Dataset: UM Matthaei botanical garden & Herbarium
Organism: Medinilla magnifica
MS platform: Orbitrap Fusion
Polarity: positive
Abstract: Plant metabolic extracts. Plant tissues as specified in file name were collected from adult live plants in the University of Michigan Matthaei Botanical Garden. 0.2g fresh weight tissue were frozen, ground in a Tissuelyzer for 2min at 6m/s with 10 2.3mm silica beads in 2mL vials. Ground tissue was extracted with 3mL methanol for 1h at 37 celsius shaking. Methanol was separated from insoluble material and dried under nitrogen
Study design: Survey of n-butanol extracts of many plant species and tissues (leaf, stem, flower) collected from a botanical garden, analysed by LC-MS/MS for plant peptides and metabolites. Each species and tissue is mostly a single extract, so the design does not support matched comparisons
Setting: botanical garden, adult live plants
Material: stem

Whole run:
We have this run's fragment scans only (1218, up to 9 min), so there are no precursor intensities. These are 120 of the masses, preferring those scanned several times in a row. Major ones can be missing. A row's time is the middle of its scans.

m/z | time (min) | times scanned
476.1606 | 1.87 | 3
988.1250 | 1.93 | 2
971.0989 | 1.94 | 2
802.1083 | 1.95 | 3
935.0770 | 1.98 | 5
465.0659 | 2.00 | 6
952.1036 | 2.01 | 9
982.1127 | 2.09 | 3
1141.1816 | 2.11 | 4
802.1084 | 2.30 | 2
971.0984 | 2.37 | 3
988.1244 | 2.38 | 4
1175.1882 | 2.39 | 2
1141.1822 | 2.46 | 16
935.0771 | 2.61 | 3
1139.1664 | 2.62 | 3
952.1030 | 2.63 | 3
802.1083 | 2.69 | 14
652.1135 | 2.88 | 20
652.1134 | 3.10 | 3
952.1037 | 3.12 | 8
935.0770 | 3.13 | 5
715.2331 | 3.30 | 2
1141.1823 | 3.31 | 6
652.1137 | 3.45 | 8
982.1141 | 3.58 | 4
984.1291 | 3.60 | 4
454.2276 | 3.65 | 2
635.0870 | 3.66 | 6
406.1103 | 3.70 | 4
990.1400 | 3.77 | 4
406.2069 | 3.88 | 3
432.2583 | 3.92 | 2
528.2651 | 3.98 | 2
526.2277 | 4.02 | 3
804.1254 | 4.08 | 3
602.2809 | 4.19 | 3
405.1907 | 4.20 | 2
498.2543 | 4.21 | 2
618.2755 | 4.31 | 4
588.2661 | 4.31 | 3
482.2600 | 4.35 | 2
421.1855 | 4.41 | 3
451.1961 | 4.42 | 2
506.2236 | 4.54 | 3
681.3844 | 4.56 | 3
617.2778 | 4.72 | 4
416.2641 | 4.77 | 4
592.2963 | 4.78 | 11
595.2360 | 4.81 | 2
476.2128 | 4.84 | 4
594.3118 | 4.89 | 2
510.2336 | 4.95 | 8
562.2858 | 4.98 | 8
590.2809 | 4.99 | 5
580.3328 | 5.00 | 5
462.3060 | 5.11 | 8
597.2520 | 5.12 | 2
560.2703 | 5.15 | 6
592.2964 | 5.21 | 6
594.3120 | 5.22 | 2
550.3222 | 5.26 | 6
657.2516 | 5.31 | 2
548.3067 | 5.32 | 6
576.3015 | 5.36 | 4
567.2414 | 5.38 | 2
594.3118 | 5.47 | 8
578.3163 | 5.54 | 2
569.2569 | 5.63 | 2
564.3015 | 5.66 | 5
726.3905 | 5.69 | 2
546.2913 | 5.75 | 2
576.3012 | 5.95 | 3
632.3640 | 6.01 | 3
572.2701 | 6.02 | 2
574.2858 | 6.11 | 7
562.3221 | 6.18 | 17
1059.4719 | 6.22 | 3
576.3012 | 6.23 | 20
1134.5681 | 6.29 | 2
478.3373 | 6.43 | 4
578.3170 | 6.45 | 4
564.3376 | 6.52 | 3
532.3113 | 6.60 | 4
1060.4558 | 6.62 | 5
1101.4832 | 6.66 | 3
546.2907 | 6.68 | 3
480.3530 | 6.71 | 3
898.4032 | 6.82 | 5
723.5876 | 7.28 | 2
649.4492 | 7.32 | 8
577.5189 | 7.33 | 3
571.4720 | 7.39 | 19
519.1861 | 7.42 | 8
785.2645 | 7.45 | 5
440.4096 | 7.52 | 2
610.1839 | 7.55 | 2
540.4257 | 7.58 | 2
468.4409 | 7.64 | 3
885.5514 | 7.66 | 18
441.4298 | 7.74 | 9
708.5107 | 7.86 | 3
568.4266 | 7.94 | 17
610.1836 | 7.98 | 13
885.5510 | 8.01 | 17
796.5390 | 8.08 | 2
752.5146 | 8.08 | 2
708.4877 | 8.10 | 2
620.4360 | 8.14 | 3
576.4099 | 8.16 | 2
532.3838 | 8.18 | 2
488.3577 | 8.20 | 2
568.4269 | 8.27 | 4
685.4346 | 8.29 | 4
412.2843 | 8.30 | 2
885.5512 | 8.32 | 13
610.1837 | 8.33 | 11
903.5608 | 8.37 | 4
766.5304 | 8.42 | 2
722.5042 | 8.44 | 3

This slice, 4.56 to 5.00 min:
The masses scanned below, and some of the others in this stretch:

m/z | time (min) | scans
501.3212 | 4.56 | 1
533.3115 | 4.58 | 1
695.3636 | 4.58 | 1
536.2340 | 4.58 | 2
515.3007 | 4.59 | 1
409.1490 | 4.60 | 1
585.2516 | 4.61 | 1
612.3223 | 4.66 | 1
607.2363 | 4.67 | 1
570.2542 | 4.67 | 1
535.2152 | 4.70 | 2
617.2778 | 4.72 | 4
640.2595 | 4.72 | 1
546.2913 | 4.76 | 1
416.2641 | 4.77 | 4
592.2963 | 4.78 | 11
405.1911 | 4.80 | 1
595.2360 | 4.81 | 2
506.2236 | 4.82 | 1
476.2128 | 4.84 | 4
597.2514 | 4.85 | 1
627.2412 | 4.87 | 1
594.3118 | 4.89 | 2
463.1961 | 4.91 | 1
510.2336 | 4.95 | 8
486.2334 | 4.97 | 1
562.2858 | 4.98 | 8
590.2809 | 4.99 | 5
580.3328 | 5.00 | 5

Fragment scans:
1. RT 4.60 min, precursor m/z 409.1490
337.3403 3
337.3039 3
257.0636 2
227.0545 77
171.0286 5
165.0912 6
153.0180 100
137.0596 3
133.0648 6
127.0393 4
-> Ion C20H25O9+, likely [M+H]+ of C20H24O9; structure open. Likely class: Benzene and substituted derivatives.
Fragment ions:
127.0393 C6H7O3+
133.0648 C9H9O+
153.0180 C7H5O4+
165.0912 C10H13O2+
171.0286 C7H7O5+
227.0545 C10H11O6+ (loss of C10H14O3)
Structure candidates for C20H24O9 [M+H]+, most likely first:
COc1cc(CCCO)ccc1OC(CO)COC(=O)c1cc(O)c(O)c(O)c1 (in silico) 10%
other 90%

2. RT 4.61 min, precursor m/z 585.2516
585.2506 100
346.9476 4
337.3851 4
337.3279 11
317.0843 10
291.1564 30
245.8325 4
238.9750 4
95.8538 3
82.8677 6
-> Best ion formula, uncertain: C26H42NaO13+.
Fragment ions:
291.1564 C15H24NaO4+
317.0843 C11H18NaO9+
585.2506 C26H42NaO13+ precursor

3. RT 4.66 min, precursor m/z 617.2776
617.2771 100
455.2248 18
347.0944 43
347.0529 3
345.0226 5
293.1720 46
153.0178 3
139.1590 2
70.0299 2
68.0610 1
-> Ion C27H46NaO14+, likely [M+Na]+ of C27H46O14; structure open.
Fragment ions:
153.0178 C7H5O4+
293.1720 C15H26NaO4+
347.0944 C12H20NaO10+
455.2248 C21H36NaO9+ (loss of C6H10O5)
617.2771 C27H46NaO14+ precursor

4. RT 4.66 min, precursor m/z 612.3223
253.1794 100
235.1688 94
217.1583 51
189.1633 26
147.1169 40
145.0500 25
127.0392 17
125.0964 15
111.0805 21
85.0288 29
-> Elutes with scan 3, and together they fit one molecule, C27H46O14, as [M+Na]+ there and [M+NH4]+ here. So this ion is probably C27H50NO14+.
Fragment ions:
85.0288 C4H5O2+
111.0805 C7H11O+
125.0964 C8H13O+
127.0392 C6H7O3+
145.0500 C6H9O4+
147.1169 C11H15+
189.1633 C14H21+
217.1583 C15H21O+
235.1688 C15H23O2+
253.1794 C15H25O3+

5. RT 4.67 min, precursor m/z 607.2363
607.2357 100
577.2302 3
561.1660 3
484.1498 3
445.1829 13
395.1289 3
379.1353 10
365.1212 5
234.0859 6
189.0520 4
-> Ion C28H40NaO13+, likely [M+Na]+ of C28H40O13; structure open.
Fragment ions:
189.0520 C9H10NaO3+
234.0859 C11H15NaO4+•
365.1212 C16H22NaO8+
379.1353 C17H24NaO8+
445.1829 C22H30NaO8+ (loss of C6H10O5)
607.2357 C28H40NaO13+ precursor
Structure candidates for C28H40O13 [M+Na]+, most likely first:
COc1cc(CCCO)cc(OC)c1OC(CO)Cc1cc(OC)c(OC2OC(CO)C(O)C(O)C2O)c(OC)c1 52%
other 48%

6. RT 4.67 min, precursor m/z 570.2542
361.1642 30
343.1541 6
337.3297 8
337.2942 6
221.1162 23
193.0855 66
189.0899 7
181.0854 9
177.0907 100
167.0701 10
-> [M+NH4]+ of C27H36O12; a weak lead is COc1cc(C2Oc3c(OC)cc(CCCO)cc3C2COC2OC(CO)C(O)C(O)C2O)cc(OC)c1O or something close to it.
Fragment ions:
167.0701 C9H11O3+
177.0907 C11H13O2+
181.0854 C10H13O3+
193.0855 C11H13O3+
343.1541 C20H23O5+
361.1642 C20H25O6+
Structure candidates for C27H36O12 [M+NH4]+, most likely first:
COc1cc(C2Oc3c(OC)cc(CCCO)cc3C2COC2OC(CO)C(O)C(O)C2O)cc(OC)c1O 25%
other 75%

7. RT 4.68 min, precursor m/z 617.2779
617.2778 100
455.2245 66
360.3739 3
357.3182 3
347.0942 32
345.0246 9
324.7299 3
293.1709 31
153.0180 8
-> Ion C27H46NaO14+, likely [M+Na]+ of C27H46O14; structure open.
Fragment ions:
153.0180 C7H5O4+
347.0942 C12H20NaO10+
455.2245 C21H36NaO9+ (loss of C6H10O5)
617.2778 C27H46NaO14+ precursor

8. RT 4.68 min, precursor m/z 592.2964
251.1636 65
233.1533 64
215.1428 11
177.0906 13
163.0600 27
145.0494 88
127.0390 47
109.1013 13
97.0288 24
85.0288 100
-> Ion C27H46NO13+, likely [M+NH4]+ of C27H42O13; structure open.
Fragment ions:
85.0288 C4H5O2+
97.0288 C5H5O2+
109.1013 C8H13+
127.0390 C6H7O3+
145.0494 C6H9O4+
163.0600 C6H11O5+
177.0906 C11H13O2+
215.1428 C15H19O+
233.1533 C15H21O2+
251.1636 C15H23O3+

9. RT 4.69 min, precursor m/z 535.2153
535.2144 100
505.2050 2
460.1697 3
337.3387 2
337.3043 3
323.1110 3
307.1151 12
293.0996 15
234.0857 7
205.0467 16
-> Likely COc1cc(C(O)C(CO)Oc2c(OC)cc(CCCO)cc2OC)cc(OC)c1OC(CO)CO (C25H36O11, [M+Na]+).
Fragment ions:
205.0467 C9H10NaO4+
234.0857 C11H15NaO4+•
293.0996 C13H18NaO6+
307.1151 C14H20NaO6+
323.1110 C14H20NaO7+
460.1697 C22H29NaO9+•
505.2050 C24H34NaO10+ (loss of CH2O)
535.2144 C25H36NaO11+ precursor
Structure candidates for C25H36O11 [M+Na]+, most likely first:
COc1cc(C(O)C(CO)Oc2c(OC)cc(CCCO)cc2OC)cc(OC)c1OC(CO)CO 70%
other 30%

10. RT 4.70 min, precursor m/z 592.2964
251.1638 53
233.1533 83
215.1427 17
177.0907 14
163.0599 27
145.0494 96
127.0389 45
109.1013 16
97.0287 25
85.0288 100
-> Ion C27H46NO13+, likely [M+NH4]+ of C27H42O13; structure open. Likely class: Prenol lipids.
Fragment ions:
85.0288 C4H5O2+
97.0287 C5H5O2+
109.1013 C8H13+
127.0389 C6H7O3+
145.0494 C6H9O4+
163.0599 C6H11O5+
177.0907 C11H13O2+
215.1427 C15H19O+
233.1533 C15H21O2+
251.1638 C15H23O3+

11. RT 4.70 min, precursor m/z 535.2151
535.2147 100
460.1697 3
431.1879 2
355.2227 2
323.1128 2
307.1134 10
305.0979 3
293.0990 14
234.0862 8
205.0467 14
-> Likely COc1cc(C(O)C(CO)Oc2c(OC)cc(CCCO)cc2OC)cc(OC)c1OC(CO)CO (C25H36O11, [M+Na]+).
Fragment ions:
205.0467 C9H10NaO4+
234.0862 C11H15NaO4+•
293.0990 C13H18NaO6+
323.1128 C16H19O7+
431.1879 C18H32NaO10+ (loss of C7H4O)
460.1697 C22H29NaO9+•
535.2147 C25H36NaO11+ precursor
Structure candidates for C25H36O11 [M+Na]+, most likely first:
COc1cc(C(O)C(CO)Oc2c(OC)cc(CCCO)cc2OC)cc(OC)c1OC(CO)CO 71%
other 29%

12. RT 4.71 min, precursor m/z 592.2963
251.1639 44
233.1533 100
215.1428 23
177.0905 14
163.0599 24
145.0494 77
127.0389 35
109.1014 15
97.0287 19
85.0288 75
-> Ion C27H46NO13+, likely [M+NH4]+ of C27H42O13; structure open.
Fragment ions:
85.0288 C4H5O2+
97.0287 C5H5O2+
109.1014 C8H13+
127.0389 C6H7O3+
145.0494 C6H9O4+
163.0599 C6H11O5+
177.0905 C11H13O2+
215.1428 C15H19O+
233.1533 C15H21O2+
251.1639 C15H23O3+

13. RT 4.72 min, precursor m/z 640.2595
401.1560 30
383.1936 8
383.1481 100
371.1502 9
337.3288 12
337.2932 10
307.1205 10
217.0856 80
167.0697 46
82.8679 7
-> Ion C30H42NO14+, likely [M+NH4]+ of C30H38O14; structure open.
Fragment ions:
167.0697 C9H11O3+
217.0856 C13H13O3+
307.1205 C19H17NO3+•
371.1502 C21H23O6+
383.1481 C22H23O6+
Structure candidates for C30H38O14 [M+NH4]+, most likely first:
COc1cc(C2OCC3C(c4cc(OC)c(OC5OC(COC(C)=O)C(O)C(O)C5O)c(OC)c4)OCC23)cc(OC)c1O 17%
other 83%

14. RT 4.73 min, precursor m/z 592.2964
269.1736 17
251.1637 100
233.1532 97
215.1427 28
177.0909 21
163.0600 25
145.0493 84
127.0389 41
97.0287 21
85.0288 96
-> Ion C27H46NO13+, likely [M+NH4]+ of C27H42O13; structure open. Likely class: Prenol lipids.
Fragment ions:
85.0288 C4H5O2+
97.0287 C5H5O2+
127.0389 C6H7O3+
145.0493 C6H9O4+
163.0600 C6H11O5+
177.0909 C11H13O2+
215.1427 C15H19O+
233.1532 C15H21O2+
251.1637 C15H23O3+
269.1736 C15H25O4+

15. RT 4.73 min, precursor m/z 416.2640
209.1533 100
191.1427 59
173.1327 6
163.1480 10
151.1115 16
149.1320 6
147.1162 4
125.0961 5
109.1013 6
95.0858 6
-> Ion C21H38NO7+, likely [M+NH4]+ of C21H34O7; structure open.
Fragment ions:
95.0858 C7H11+
109.1013 C8H13+
125.0961 C8H13O+
147.1162 C11H15+
149.1320 C11H17+
151.1115 C10H15O+
163.1480 C12H19+
173.1327 C13H17+
191.1427 C13H19O+
209.1533 C13H21O2+

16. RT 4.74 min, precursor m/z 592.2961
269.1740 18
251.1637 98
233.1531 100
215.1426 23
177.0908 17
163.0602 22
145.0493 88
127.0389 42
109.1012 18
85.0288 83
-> Ion C27H46NO13+, likely [M+NH4]+ of C27H42O13; structure open.
Fragment ions:
85.0288 C4H5O2+
109.1012 C8H13+
127.0389 C6H7O3+
145.0493 C6H9O4+
163.0602 C6H11O5+
177.0908 C11H13O2+
215.1426 C15H19O+
233.1531 C15H21O2+
251.1637 C15H23O3+
269.1740 C15H25O4+

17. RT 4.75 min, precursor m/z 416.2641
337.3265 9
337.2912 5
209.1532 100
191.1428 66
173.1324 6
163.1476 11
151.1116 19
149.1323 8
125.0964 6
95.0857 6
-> Ion C21H38NO7+, likely [M+NH4]+ of C21H34O7; structure open.
Fragment ions:
95.0857 C7H11+
125.0964 C8H13O+
149.1323 C11H17+
151.1116 C10H15O+
163.1476 C12H19+
173.1324 C13H17+
191.1428 C13H19O+
209.1532 C13H21O2+

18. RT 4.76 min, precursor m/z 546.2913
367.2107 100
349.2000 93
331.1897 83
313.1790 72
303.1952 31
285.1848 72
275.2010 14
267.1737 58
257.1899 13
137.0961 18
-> Ion C26H44NO11+, likely [M+NH4]+ of C26H40O11; structure open.
Fragment ions:
137.0961 C9H13O+
257.1899 C18H25O+
267.1737 C19H23O+
275.2010 C18H27O2+
285.1848 C19H25O2+
303.1952 C19H27O3+
349.2000 C20H29O5+ (loss of C6H15NO6)
367.2107 C20H31O6+ (loss of C6H13NO5)

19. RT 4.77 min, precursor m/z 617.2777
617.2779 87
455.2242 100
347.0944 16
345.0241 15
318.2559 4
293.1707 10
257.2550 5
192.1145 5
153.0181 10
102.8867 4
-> Ion C27H46NaO14+, likely [M+Na]+ of C27H46O14; structure open.
Fragment ions:
153.0181 C7H5O4+
347.0944 C12H20NaO10+
455.2242 C21H36NaO9+ (loss of C6H10O5)
617.2779 C27H46NaO14+ precursor

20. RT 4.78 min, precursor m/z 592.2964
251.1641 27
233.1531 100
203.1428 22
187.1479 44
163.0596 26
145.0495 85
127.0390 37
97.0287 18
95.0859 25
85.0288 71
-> Ion C27H46NO13+, likely [M+NH4]+ of C27H42O13; structure open.
Fragment ions:
85.0288 C4H5O2+
95.0859 C7H11+
97.0287 C5H5O2+
127.0390 C6H7O3+
145.0495 C6H9O4+
163.0596 C6H11O5+
187.1479 C14H19+
203.1428 C14H19O+
233.1531 C15H21O2+
251.1641 C15H23O3+

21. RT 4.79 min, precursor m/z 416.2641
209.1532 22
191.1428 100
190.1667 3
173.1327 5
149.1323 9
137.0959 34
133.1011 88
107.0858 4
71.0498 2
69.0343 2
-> Ion C21H38NO7+, likely [M+NH4]+ of C21H34O7; structure open.
Fragment ions:
133.1011 C10H13+
137.0959 C9H13O+
149.1323 C11H17+
173.1327 C13H17+
191.1428 C13H19O+
209.1532 C13H21O2+

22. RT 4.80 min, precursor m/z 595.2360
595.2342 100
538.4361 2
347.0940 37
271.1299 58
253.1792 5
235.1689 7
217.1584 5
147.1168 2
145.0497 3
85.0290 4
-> Best ion formula, uncertain: C27H40NaO13+.
Fragment ions:
85.0290 C4H5O2+
145.0497 C6H9O4+
217.1584 C15H21O+
235.1689 C15H23O2+
253.1792 C15H25O3+
271.1299 C15H20NaO3+
347.0940 C12H20NaO10+
595.2342 C27H40NaO13+ precursor

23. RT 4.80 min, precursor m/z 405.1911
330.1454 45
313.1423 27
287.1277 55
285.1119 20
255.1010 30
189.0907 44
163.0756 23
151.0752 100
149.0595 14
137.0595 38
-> Ion C22H29O7+, likely [M+H]+ of C22H28O7; structure open.
Fragment ions:
137.0595 C8H9O2+
149.0595 C9H9O2+
151.0752 C9H11O2+
163.0756 C10H11O2+
189.0907 C12H13O2+
255.1010 C16H15O3+ (loss of C6H14O4)
285.1119 C17H17O4+ (loss of C5H12O3)
287.1277 C17H19O4+ (loss of C5H10O3)
313.1423 C19H21O4+ (loss of C3H8O3)
330.1454 C19H22O5+•

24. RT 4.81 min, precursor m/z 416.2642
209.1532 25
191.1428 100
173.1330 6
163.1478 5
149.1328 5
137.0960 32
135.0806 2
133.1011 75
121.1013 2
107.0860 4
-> Ion C21H38NO7+, likely [M+NH4]+ of C21H34O7; structure open.
Fragment ions:
133.1011 C10H13+
137.0960 C9H13O+
149.1328 C11H17+
163.1478 C12H19+
173.1330 C13H17+
191.1428 C13H19O+
209.1532 C13H21O2+

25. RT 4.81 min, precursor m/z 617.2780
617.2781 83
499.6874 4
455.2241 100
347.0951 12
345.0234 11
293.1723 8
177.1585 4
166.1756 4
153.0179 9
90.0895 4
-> Ion C27H46NaO14+, likely [M+Na]+ of C27H46O14; structure open.
Fragment ions:
153.0179 C7H5O4+
293.1723 C15H26NaO4+
347.0951 C12H20NaO10+
455.2241 C21H36NaO9+ (loss of C6H10O5)
617.2781 C27H46NaO14+ precursor

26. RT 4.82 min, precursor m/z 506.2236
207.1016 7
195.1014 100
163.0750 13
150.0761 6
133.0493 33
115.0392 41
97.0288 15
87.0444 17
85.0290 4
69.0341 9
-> Ion C22H36NO12+, likely [M+NH4]+ of C22H32O12; structure open.
Fragment ions:
69.0341 C4H5O+
85.0290 C4H5O2+
87.0444 C4H7O2+
97.0288 C5H5O2+
115.0392 C5H7O3+
133.0493 C5H9O4+
150.0761 C5H12NO4+
163.0750 C10H11O2+
195.1014 C11H15O3+
207.1016 C12H15O3+
Structure candidates for C22H32O12 [M+NH4]+, most likely first:
C=CCc1cc(OC)c(OC2OC(COC3OCC(O)(CO)C3O)C(O)C(O)C2O)c(OC)c1 (in silico) 19%
other 81%

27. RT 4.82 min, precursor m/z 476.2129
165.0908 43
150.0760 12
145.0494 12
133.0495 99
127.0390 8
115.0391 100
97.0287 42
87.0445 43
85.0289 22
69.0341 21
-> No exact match. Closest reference: a known compound, CC(C)=CCc1cc(OC2OC(COC3OCC(O)(CO)C3O)C(O)C(O)C2O)ccc1O ([M+NH4]+ 490.2283), shifted by -14.0157 (-CH2). (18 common, 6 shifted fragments) Ion C21H34NO11+, neutral C21H30O11. Probably one CH2 fewer (demethylated form or lower homolog); the site is not known. The scaffold is a hypothesis.
Fragment ions:
69.0341 C4H5O+
85.0289 C4H5O2+
87.0445 C4H7O2+
97.0287 C5H5O2+
115.0391 C5H7O3+
127.0390 C6H7O3+
133.0495 C5H9O4+
145.0494 C6H9O4+
150.0760 C5H12NO4+
165.0908 C10H13O2+

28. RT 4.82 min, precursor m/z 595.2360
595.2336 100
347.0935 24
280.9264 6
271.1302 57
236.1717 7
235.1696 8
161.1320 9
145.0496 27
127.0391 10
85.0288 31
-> Best ion formula, uncertain: C27H40NaO13+.
Fragment ions:
85.0288 C4H5O2+
127.0391 C6H7O3+
145.0496 C6H9O4+
161.1320 C12H17+
235.1696 C15H23O2+
271.1302 C15H20NaO3+
347.0935 C12H20NaO10+
595.2336 C27H40NaO13+ precursor

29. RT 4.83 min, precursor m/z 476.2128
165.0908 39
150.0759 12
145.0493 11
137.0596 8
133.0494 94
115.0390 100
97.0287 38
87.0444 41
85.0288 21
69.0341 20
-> Level 3: related to the [M+NH4]+ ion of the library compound, CC(C)=CCc1cc(OC2OC(COC3OCC(O)(CO)C3O)C(O)C(O)C2O)ccc1O, with -CH2 (-14.0157 Da). 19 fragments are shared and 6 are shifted. Likely C21H30O11, observed as [M+NH4]+. Probably one CH2 fewer (demethylated form or lower homolog); the site is not known. The link is tentative.
Fragment ions:
69.0341 C4H5O+
85.0288 C4H5O2+
87.0444 C4H7O2+
97.0287 C5H5O2+
115.0390 C5H7O3+
133.0494 C5H9O4+
145.0493 C6H9O4+
150.0759 C5H12NO4+
165.0908 C10H13O2+

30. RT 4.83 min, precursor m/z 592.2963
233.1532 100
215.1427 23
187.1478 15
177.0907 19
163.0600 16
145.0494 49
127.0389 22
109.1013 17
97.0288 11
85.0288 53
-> Ion C27H46NO13+, likely [M+NH4]+ of C27H42O13; structure open.
Fragment ions:
85.0288 C4H5O2+
97.0288 C5H5O2+
109.1013 C8H13+
127.0389 C6H7O3+
145.0494 C6H9O4+
163.0600 C6H11O5+
177.0907 C11H13O2+
187.1478 C14H19+
215.1427 C15H19O+
233.1532 C15H21O2+

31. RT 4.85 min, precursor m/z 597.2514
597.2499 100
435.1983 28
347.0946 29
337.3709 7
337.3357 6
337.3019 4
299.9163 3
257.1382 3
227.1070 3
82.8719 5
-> Comes out with scan 8, and the two masses fit one molecule, C27H42O13, as [M+NH4]+ there and [M+Na]+ here. The ion is then C27H42NaO13+.
Fragment ions:
227.1070 C15H15O2+
257.1382 C13H21O5+
347.0946 C12H20NaO10+
435.1983 C21H32NaO8+ (loss of C6H10O5)
597.2499 C27H42NaO13+ precursor

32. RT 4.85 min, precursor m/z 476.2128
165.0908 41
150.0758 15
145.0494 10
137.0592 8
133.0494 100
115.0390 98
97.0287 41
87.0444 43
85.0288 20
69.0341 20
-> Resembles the [M+NH4]+ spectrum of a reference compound (CC(C)=CCc1cc(OC2OC(COC3OCC(O)(CO)C3O)C(O)C(O)C2O)ccc1O, m/z 490.2283); the precursor differs by -CH2. 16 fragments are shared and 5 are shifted. Likely C21H30O11, observed as [M+NH4]+. Reads as one CH2 fewer (demethylated form or lower homolog). Treat the relationship as a lead only.
Fragment ions:
69.0341 C4H5O+
85.0288 C4H5O2+
87.0444 C4H7O2+
97.0287 C5H5O2+
115.0390 C5H7O3+
133.0494 C5H9O4+
145.0494 C6H9O4+
150.0758 C5H12NO4+
165.0908 C10H13O2+

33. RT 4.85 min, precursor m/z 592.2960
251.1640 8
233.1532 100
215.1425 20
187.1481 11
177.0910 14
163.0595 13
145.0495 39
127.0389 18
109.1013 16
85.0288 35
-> Ion C27H46NO13+, likely [M+NH4]+ of C27H42O13; structure open. Likely class: Prenol lipids.
Fragment ions:
85.0288 C4H5O2+
109.1013 C8H13+
127.0389 C6H7O3+
145.0495 C6H9O4+
163.0595 C6H11O5+
177.0910 C11H13O2+
187.1481 C14H19+
215.1425 C15H19O+
233.1532 C15H21O2+
251.1640 C15H23O3+

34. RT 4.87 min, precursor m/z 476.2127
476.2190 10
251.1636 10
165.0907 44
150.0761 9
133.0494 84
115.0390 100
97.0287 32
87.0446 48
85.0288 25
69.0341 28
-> Ion C21H34NO11+, likely [M+NH4]+ of C21H30O11; structure open.
Fragment ions:
69.0341 C4H5O+
85.0288 C4H5O2+
87.0446 C4H7O2+
97.0287 C5H5O2+
115.0390 C5H7O3+
133.0494 C5H9O4+
150.0761 C5H12NO4+
165.0907 C10H13O2+
251.1636 C15H23O3+
Structure candidates for C21H30O11 [M+NH4]+, most likely first:
2-Methoxy-4-allylphenyl 6-O-apio-furanosyl-glucopyranoside, C=CCc1ccc(OC2OC(COC3OCC(O)(CO)C3O)C(O)C(O)C2O)c(OC)c1 50%
Gein, C=CCc1ccc(OC2OC(COC3OCC(O)C(O)C3O)C(O)C(O)C2O)c(OC)c1 4%
other 46%

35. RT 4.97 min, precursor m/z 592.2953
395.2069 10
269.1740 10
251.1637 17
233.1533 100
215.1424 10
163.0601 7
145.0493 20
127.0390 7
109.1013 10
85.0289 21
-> Ion C27H46NO13+, likely [M+NH4]+ of C27H42O13; structure open. Likely class: Prenol lipids.
Fragment ions:
85.0289 C4H5O2+
109.1013 C8H13+
127.0390 C6H7O3+
145.0493 C6H9O4+
163.0601 C6H11O5+
215.1424 C15H19O+
233.1533 C15H21O2+
251.1637 C15H23O3+
269.1740 C15H25O4+
395.2069 C21H31O7+ (loss of C6H15NO6)

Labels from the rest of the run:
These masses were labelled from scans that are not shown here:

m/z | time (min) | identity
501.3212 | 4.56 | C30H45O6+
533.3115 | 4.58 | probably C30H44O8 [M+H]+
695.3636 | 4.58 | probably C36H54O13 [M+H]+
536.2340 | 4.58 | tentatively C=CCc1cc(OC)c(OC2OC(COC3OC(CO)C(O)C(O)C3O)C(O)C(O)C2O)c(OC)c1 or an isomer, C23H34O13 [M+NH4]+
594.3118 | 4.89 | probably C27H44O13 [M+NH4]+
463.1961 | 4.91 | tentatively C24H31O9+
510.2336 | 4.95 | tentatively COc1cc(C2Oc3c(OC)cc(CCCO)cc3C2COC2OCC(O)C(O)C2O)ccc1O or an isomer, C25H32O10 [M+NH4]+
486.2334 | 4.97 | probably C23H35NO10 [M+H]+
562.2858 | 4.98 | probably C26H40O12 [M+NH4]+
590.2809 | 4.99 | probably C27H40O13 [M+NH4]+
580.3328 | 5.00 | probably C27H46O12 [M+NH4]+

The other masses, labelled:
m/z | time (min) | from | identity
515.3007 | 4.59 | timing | probably [M+H-H2O]+ of the molecule that gives 533.3115 (C30H44O8)
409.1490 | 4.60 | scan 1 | probably C20H24O9 [M+H]+
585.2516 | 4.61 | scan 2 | tentatively C26H42NaO13+
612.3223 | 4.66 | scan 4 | probably C27H46O14 [M+NH4]+
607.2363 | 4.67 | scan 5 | probably C28H40O13 [M+Na]+
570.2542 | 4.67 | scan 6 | tentatively COc1cc(C2Oc3c(OC)cc(CCCO)cc3C2COC2OC(CO)C(O)C(O)C2O)cc(OC)c1O or an isomer, C27H36O12 [M+NH4]+
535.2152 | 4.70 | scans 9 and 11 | likely COc1cc(C(O)C(CO)Oc2c(OC)cc(CCCO)cc2OC)cc(OC)c1OC(CO)CO, C25H36O11 [M+Na]+
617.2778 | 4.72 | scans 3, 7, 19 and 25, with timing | probably [M+Na]+ of the molecule that gives 612.3223 (C27H46O14)
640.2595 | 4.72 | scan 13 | probably C30H38O14 [M+NH4]+
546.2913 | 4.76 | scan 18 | probably C26H40O11 [M+NH4]+
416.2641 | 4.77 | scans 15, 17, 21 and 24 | probably C21H34O7 [M+NH4]+
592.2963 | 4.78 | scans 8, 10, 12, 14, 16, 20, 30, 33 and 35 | probably C27H42O13 [M+NH4]+
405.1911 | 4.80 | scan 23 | probably C22H28O7 [M+H]+
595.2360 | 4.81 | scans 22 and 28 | tentatively C27H40NaO13+
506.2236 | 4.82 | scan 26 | probably C22H32O12 [M+NH4]+
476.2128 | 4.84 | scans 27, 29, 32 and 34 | probably C21H30O11 [M+NH4]+
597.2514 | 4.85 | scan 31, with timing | probably [M+Na]+ of the molecule that gives 592.2963 (C27H42O13)
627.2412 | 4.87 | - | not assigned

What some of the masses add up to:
- At 4.58 min, 2 masses probably come from one molecule, C30H44O8: 533.3115 [M+H]+ and 515.3007 [M+H-H2O]+.
- At 4.66 min, 2 masses probably come from one molecule, C27H46O14: 612.3223 [M+NH4]+ and 617.2778 [M+Na]+.
- At 4.78 min, 2 masses probably come from one molecule, C27H42O13: 592.2963 [M+NH4]+ and 597.2514 [M+Na]+.